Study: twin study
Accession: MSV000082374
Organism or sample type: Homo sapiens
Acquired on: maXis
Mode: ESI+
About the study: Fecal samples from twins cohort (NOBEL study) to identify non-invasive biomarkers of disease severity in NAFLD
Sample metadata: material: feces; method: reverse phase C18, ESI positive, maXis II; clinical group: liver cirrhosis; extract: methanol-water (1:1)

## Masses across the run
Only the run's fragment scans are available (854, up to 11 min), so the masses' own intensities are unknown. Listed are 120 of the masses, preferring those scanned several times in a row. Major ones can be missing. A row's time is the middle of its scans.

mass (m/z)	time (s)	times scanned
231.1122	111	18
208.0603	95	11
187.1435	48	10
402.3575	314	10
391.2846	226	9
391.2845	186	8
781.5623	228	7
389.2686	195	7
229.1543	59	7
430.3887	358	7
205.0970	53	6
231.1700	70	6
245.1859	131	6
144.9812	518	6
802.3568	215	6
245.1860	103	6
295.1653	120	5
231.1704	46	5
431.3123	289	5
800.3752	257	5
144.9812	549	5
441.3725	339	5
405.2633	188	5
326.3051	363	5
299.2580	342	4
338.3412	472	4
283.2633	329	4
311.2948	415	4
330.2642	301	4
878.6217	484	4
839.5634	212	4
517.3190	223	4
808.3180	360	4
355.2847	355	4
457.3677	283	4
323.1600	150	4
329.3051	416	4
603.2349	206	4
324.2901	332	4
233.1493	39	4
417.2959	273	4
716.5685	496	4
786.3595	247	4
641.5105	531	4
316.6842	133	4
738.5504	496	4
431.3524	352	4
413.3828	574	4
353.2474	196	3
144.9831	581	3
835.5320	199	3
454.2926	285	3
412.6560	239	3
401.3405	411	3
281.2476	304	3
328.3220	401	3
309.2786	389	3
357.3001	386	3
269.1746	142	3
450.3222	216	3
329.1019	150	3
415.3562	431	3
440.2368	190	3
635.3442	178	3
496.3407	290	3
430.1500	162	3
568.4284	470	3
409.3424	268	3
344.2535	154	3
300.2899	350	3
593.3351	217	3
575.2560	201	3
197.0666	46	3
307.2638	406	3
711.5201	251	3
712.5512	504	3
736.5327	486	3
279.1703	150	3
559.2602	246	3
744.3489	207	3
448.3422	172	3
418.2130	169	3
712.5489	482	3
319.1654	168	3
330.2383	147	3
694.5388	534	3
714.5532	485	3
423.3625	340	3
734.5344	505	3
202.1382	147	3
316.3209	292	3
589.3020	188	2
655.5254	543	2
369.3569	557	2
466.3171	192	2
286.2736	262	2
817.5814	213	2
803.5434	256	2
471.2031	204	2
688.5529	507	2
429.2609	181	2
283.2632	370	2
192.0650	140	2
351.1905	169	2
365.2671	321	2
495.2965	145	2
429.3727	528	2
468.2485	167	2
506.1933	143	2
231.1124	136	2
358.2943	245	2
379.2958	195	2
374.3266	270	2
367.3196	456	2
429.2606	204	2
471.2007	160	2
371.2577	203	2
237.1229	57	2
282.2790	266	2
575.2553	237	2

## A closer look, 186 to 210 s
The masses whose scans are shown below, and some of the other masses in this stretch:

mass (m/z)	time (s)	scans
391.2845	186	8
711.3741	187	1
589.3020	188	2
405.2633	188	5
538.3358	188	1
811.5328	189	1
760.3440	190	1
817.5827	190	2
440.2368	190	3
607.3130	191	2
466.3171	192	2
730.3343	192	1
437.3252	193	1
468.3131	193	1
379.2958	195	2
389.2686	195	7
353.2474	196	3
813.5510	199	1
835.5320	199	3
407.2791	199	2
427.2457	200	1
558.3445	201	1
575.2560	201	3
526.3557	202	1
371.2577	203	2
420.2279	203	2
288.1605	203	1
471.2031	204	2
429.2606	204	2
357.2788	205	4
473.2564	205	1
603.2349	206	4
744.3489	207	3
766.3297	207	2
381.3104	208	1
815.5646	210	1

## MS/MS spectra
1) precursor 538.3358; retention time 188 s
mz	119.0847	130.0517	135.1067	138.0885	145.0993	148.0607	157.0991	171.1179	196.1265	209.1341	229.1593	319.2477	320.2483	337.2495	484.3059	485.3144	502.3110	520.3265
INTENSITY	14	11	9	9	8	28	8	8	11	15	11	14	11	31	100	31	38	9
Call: C29H48NO8+; most likely C29H47NO8 as [M+H]+. No structure assigned.

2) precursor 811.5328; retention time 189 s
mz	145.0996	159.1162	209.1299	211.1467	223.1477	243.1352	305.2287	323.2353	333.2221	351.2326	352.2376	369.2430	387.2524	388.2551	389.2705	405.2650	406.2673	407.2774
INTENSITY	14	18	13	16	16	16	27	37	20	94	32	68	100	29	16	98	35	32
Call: By mass alone: 159.1162 C12H15+.

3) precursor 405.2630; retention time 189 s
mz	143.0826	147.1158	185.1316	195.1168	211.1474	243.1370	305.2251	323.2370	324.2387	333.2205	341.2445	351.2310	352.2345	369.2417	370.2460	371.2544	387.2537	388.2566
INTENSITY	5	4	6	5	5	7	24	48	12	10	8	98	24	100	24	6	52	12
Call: [M+H]+, C24H36O5, CC(CCC(=O)O)C1CCC2C3C(=O)CC4CC(O)CCC4(C)C3CC(=O)C12C, 3a-7,12-diketo-cholanic-acid [level 2]. Belongs to Steroids and steroid derivatives.
Peak formulas, by exact mass:
  m/z 369.2417 C24H33O3+ loss of 2 H2O
  m/z 351.2310 C24H31O2+ loss of 3 H2O
  m/z 333.2205 C24H29O+
  m/z 305.2251 C23H29+
  m/z 243.1370 C16H19O2+ loss of C8H18O3
  m/z 211.1474 C16H19+ loss of C8H18O5
  m/z 195.1168 C15H15+
  m/z 185.1316 C14H17+

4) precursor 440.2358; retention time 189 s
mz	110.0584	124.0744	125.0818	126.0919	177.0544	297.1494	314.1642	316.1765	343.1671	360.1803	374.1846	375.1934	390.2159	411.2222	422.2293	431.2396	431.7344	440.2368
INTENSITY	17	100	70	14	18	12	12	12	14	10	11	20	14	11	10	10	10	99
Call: By mass alone: 125.0818 C5H9N4+.

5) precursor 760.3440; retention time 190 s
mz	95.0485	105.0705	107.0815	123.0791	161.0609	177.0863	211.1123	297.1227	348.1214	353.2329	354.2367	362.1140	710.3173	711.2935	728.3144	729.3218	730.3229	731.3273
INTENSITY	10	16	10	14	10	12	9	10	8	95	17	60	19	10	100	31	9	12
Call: Losses from the precursor: CH4O to 728.3144. By mass alone: 107.0815 C3H11N2O2+, 95.0485 C6H7O+.

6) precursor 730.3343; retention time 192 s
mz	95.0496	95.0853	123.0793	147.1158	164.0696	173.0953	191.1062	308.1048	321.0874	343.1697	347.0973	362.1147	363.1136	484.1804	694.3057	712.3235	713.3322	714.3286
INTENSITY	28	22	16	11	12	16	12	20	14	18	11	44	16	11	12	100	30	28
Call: Best formula C38H44FN7O7 as [M+H]+; not identified further.
Peak formulas, by exact mass:
  m/z 713.3322 C38H44FN7O6+•
  m/z 712.3235 C38H43FN7O6+ loss of H2O
  m/z 694.3057 C38H42N6O7+•
  m/z 484.1804 C23H26N5O7+
  m/z 363.1136 C24H14FN3+•
  m/z 173.0953 C12H13O+
  m/z 164.0696 C9H10NO2+
  m/z 147.1158 C11H15+
  m/z 123.0793 C8H11O+
  m/z 95.0853 C7H11+

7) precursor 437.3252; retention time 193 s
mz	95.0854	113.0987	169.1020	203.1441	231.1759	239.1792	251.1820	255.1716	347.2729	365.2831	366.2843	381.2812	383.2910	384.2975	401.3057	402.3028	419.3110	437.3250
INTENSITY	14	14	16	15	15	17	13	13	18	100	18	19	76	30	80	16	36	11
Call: Composition C26H45O5+; not identified further.

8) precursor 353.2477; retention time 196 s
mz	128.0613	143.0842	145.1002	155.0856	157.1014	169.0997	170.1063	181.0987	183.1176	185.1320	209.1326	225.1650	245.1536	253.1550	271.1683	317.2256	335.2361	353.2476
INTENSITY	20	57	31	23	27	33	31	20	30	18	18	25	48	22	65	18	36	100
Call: Composition C24H33O2+; not identified further. Class: Steroids and steroid derivatives.
Peak formulas, by exact mass:
  m/z 353.2476 precursor
  m/z 335.2361 C24H31O+ loss of H2O
  m/z 317.2256 C24H29+ loss of 2 H2O
  m/z 271.1683 C18H23O2+ loss of C6H10
  m/z 185.1320 C14H17+ loss of C10H16O2
  m/z 169.0997 C13H13+ loss of C11H20O2
  m/z 157.1014 C12H13+ loss of C12H20O2
  m/z 155.0856 C12H11+ loss of C12H22O2
  m/z 145.1002 C11H13+
  m/z 143.0842 C11H11+
  m/z 128.0613 C10H8+•

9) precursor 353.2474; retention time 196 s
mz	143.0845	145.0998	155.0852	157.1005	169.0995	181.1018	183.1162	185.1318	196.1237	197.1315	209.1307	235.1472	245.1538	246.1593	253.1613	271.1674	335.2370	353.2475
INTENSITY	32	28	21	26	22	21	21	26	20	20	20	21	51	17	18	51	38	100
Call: Composition C24H33O2+; not identified further. Class: Steroids and steroid derivatives.
Peak formulas, by exact mass:
  m/z 353.2475 precursor
  m/z 271.1674 C18H23O2+ loss of C6H10
  m/z 235.1472 C18H19+ loss of C6H14O2
  m/z 209.1307 C16H17+ loss of C8H16O2
  m/z 197.1315 C15H17+ loss of C9H16O2
  m/z 196.1237 C15H16+•
  m/z 185.1318 C14H17+ loss of C10H16O2
  m/z 183.1162 C14H15+ loss of C10H18O2
  m/z 169.0995 C13H13+ loss of C11H20O2
  m/z 157.1005 C12H13+ loss of C12H20O2
  m/z 155.0852 C12H11+ loss of C12H22O2
  m/z 145.0998 C11H13+
  m/z 143.0845 C11H11+

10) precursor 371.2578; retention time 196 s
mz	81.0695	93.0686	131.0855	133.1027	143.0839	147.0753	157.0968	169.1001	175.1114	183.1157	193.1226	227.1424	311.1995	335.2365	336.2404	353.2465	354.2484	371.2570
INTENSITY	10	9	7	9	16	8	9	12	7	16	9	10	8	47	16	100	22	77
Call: Composition C24H35O3+; not identified further.
Peak formulas, by exact mass:
  m/z 371.2570 precursor
  m/z 353.2465 C24H33O2+ loss of H2O
  m/z 335.2365 C24H31O+ loss of 2 H2O
  m/z 311.1995 C21H27O2+ loss of C3H8O
  m/z 227.1424 C16H19O+ loss of C8H16O2
  m/z 183.1157 C14H15+ loss of C10H20O3
  m/z 175.1114 C12H15O+ loss of C12H20O2
  m/z 169.1001 C13H13+
  m/z 143.0839 C11H11+
  m/z 131.0855 C10H11+
  m/z 93.0686 C7H9+
  m/z 81.0695 C6H9+

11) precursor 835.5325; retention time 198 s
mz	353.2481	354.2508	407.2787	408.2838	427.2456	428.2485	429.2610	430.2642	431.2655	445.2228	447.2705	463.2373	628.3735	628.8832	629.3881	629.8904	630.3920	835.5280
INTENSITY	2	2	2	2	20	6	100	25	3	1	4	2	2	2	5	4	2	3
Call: Composition C48H76NaO10+; not identified further. Class: Steroids and steroid derivatives.
Peak formulas, by exact mass:
  m/z 835.5280 precursor
  m/z 429.2610 C26H37O5+
  m/z 427.2456 C26H35O5+

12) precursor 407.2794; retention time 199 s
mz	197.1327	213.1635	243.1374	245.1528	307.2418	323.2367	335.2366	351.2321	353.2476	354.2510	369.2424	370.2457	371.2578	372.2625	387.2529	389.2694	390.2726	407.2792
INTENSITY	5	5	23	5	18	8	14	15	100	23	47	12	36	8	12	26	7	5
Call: Tentatively 3-alpha-7-beta-12-keto, CC(CCC(=O)O)C1CCC2C3C(O)CC4CC(O)CCC4(C)C3CC(=O)C12C (C24H38O5, [M+H]+).

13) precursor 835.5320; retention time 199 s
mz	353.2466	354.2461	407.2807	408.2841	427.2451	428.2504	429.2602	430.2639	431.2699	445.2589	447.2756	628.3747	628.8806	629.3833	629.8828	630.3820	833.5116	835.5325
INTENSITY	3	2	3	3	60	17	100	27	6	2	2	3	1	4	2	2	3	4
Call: Comes out with scan 12, and together they fit one molecule, C24H38O5, as [M+H]+ there and [2M+Na]+ here. The ion is then C48H76NaO10+.
Peak formulas, by exact mass:
  m/z 835.5325 precursor
  m/z 427.2451 C26H35O5+

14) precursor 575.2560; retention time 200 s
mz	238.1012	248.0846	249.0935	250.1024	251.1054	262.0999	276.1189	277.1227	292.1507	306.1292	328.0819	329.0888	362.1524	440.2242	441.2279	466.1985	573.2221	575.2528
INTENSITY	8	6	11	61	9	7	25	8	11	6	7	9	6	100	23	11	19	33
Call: [M+H]+ of C33H35FN2O6: para-Hydroxyatorvastatin, CC(C)c1c(C(=O)Nc2ccc(O)cc2)c(-c2ccccc2)c(-c2ccc(F)cc2)n1CCC(O)CC(O)CC(=O)O, or an isomer much like it. Class: Pyrroles.
Chance of each structure for C33H35FN2O6 [M+H]+:
  0.48 para-Hydroxyatorvastatin, CC(C)c1c(C(=O)Nc2ccc(O)cc2)c(-c2ccccc2)c(-c2ccc(F)cc2)n1CCC(O)CC(O)CC(=O)O
  0.35 ortho-Hydroxyatorvastatin, CC(C)c1c(C(=O)Nc2ccccc2O)c(-c2ccccc2)c(-c2ccc(F)cc2)n1CCC(O)CC(O)CC(=O)O
  0.04 CC(C)c1c(C(=O)Nc2cccc(O)c2)c(-c2ccccc2)c(-c2ccc(F)cc2)n1CCC(O)CC(O)CC(=O)O
  0.13 something else
Peak formulas, by exact mass:
  m/z 575.2528 precursor
  m/z 466.1985 C30H28NO4+ loss of C3H8FNO2
  m/z 250.1024 C17H13FN+
  m/z 249.0935 C17H12FN+•
  m/z 238.1012 C16H13FN+

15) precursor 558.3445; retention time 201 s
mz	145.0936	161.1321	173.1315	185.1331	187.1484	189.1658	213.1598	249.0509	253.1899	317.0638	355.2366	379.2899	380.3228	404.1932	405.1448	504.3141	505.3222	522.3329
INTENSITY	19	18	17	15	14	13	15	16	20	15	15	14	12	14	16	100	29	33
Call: Tentative composition C29H52NO7S+.

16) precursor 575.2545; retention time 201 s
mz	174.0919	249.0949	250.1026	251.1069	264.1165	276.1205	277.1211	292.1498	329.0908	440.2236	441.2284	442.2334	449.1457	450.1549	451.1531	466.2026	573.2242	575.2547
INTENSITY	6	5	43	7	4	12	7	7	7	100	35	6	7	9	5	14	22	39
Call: [M+H]+ of C33H35FN2O6: para-Hydroxyatorvastatin, CC(C)c1c(C(=O)Nc2ccc(O)cc2)c(-c2ccccc2)c(-c2ccc(F)cc2)n1CCC(O)CC(O)CC(=O)O, or an isomer much like it. Class: Pyrroles.
Chance of each structure for C33H35FN2O6 [M+H]+:
  0.49 para-Hydroxyatorvastatin, CC(C)c1c(C(=O)Nc2ccc(O)cc2)c(-c2ccccc2)c(-c2ccc(F)cc2)n1CCC(O)CC(O)CC(=O)O
  0.35 ortho-Hydroxyatorvastatin, CC(C)c1c(C(=O)Nc2ccccc2O)c(-c2ccccc2)c(-c2ccc(F)cc2)n1CCC(O)CC(O)CC(=O)O
  0.04 CC(C)c1c(C(=O)Nc2cccc(O)c2)c(-c2ccccc2)c(-c2ccc(F)cc2)n1CCC(O)CC(O)CC(=O)O
  0.12 something else
Peak formulas, by exact mass:
  m/z 575.2547 precursor
  m/z 466.2026 C30H27FN2O2+•
  m/z 451.1531 C26H24FO6+ loss of C7H12N2
  m/z 277.1211 C19H17O2+
  m/z 264.1165 C18H15FN+
  m/z 174.0919 C8H13FNO2+

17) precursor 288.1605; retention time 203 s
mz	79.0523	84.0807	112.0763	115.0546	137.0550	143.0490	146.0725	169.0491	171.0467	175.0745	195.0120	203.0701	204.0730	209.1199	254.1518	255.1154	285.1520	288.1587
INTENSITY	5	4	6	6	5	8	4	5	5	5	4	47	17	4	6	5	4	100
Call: By mass alone: 84.0807 C5H10N+.

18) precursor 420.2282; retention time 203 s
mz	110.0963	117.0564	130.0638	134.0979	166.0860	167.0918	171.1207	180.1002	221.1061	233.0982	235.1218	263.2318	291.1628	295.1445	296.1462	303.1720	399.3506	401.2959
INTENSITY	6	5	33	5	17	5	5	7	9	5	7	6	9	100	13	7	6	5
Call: Tentative composition C25H30N3O3+. A better scan would help confirm this.

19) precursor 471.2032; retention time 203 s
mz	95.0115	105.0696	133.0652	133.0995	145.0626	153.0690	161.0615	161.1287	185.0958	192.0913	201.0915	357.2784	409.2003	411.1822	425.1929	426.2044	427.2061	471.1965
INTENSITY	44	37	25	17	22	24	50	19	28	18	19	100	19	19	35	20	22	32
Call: By mass alone: 105.0696 C8H9+.

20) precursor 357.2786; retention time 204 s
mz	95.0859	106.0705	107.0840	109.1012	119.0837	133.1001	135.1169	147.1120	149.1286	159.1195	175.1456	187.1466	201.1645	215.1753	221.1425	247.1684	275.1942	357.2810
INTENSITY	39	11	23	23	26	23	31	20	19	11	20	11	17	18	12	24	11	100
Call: By mass alone: 147.1120 C6H15N2O2+, 133.1001 C10H13+, 109.1012 C8H13+.

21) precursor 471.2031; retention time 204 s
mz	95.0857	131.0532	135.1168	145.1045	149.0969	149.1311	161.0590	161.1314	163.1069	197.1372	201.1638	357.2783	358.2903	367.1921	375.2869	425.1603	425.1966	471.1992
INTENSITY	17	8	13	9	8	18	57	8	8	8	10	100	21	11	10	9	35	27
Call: Losses from the precursor: CH2O2 to 425.1966. By mass alone: 163.1069 C6H15N2O3+, 161.1314 C12H17+, 135.1168 C10H15+.

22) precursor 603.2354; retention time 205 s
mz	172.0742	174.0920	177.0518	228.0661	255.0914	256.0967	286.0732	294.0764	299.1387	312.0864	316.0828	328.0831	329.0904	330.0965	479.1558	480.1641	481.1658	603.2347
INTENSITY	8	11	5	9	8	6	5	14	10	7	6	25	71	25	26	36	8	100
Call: Not annotated.

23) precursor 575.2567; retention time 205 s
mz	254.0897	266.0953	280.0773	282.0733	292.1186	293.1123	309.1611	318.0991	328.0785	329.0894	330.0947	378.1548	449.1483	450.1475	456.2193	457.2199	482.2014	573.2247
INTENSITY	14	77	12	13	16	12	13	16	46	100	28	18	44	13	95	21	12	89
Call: C33H36FN2O6+; most likely C33H35FN2O6 as [M+H]+. No structure assigned. A better scan would help confirm this.
Chance of each structure for C33H35FN2O6 [M+H]+:
  0.05 CC(C)c1c(C(=O)Nc2ccccc2)c(-c2ccccc2O)c(-c2ccc(F)cc2)n1CCC(O)CC(O)CC(=O)O (in silico)
  0.03 CC(C)c1c(C(=O)Nc2ccccc2)c(-c2ccccc2)c(-c2ccc(F)cc2O)n1CCC(O)CC(O)CC(=O)O (in silico)
  0.03 CC(C)c1c(C(=O)Nc2ccccc2)c(-c2cccc(O)c2)c(-c2ccc(F)cc2)n1CCC(O)CC(O)CC(=O)O (in silico)
  0.03 CC(C)c1c(C(=O)Nc2ccccc2)c(-c2ccc(O)cc2)c(-c2ccc(F)cc2)n1CCC(O)CC(O)CC(=O)O (in silico)
  0.86 something else
Peak formulas, by exact mass:
  m/z 456.2193 C29H29FN2O2+•
  m/z 449.1483 C25H22FN2O5+ loss of C8H14O
  m/z 378.1548 C22H22N2O4+•
  m/z 329.0894 C20H13N2O3+
  m/z 292.1186 C12H19FNO6+

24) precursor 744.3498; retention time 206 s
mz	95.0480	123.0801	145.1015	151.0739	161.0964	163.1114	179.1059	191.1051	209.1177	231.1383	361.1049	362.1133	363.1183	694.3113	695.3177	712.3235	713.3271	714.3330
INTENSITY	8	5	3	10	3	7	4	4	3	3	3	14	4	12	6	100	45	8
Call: Composition C41H50N3O10+; not identified further.

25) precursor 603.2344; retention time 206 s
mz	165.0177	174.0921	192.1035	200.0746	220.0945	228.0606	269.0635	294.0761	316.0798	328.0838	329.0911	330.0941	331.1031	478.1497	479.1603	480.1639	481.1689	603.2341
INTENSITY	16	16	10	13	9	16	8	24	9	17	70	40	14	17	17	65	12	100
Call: Unassigned.

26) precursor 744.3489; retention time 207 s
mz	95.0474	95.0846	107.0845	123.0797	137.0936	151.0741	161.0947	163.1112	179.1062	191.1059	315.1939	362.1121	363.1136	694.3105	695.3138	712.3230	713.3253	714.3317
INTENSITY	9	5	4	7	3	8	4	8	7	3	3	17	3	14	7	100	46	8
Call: Composition C41H50N3O10+; not identified further.

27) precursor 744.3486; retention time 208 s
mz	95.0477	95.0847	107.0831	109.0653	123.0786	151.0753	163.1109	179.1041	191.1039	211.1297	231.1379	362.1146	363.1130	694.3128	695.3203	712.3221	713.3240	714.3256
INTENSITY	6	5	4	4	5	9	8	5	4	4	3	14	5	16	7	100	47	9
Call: Composition C41H50N3O10+; not identified further.

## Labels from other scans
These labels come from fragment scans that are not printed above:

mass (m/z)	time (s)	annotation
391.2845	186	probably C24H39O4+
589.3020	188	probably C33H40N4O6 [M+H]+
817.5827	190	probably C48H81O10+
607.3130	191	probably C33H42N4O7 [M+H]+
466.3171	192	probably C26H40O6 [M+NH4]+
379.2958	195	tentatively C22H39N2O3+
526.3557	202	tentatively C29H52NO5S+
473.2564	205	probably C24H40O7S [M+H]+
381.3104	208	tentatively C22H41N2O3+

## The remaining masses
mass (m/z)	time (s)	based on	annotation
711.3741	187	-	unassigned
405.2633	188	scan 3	putatively 3a-7,12-diketo-cholanic-acid, C24H36O5 [M+H]+
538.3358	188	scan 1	probably C29H47NO8 [M+H]+
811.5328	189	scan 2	unassigned
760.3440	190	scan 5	unassigned
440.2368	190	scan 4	unassigned
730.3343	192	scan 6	probably C38H44FN7O7 [M+H]+
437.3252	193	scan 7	probably C26H45O5+
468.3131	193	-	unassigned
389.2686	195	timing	probably [M+H-H2O]+ of the molecule that gives 407.2791 (tentatively 3-alpha-7-beta-12-keto)
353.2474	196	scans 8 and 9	C24H33O2+
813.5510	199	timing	probably [2M+H]+ of the molecule that gives 407.2791 (tentatively 3-alpha-7-beta-12-keto)
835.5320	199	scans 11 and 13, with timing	probably [2M+Na]+ of the molecule that gives 407.2791 (tentatively 3-alpha-7-beta-12-keto)
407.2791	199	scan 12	tentatively 3-alpha-7-beta-12-keto, C24H38O5 [M+H]+
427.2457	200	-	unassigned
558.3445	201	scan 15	tentatively C29H52NO7S+
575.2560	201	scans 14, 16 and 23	para-Hydroxyatorvastatin or an isomer, C33H35FN2O6 [M+H]+
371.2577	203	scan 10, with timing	probably [M+H-2H2O]+ of the molecule that gives 407.2791 (tentatively 3-alpha-7-beta-12-keto)
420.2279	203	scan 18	tentatively C25H30N3O3+
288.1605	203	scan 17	unassigned
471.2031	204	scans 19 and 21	unassigned
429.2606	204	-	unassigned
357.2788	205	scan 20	unassigned
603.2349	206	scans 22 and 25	unassigned
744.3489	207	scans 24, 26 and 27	probably C41H50N3O10+
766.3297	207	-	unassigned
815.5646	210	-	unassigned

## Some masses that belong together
- At 199 s, 5 masses probably come from one molecule, tentatively 3-alpha-7-beta-12-keto (C24H38O5): 407.2791 [M+H]+, 389.2686 [M+H-H2O]+, 371.2577 [M+H-2H2O]+, 813.5510 [2M+H]+ and 835.5320 [2M+Na]+.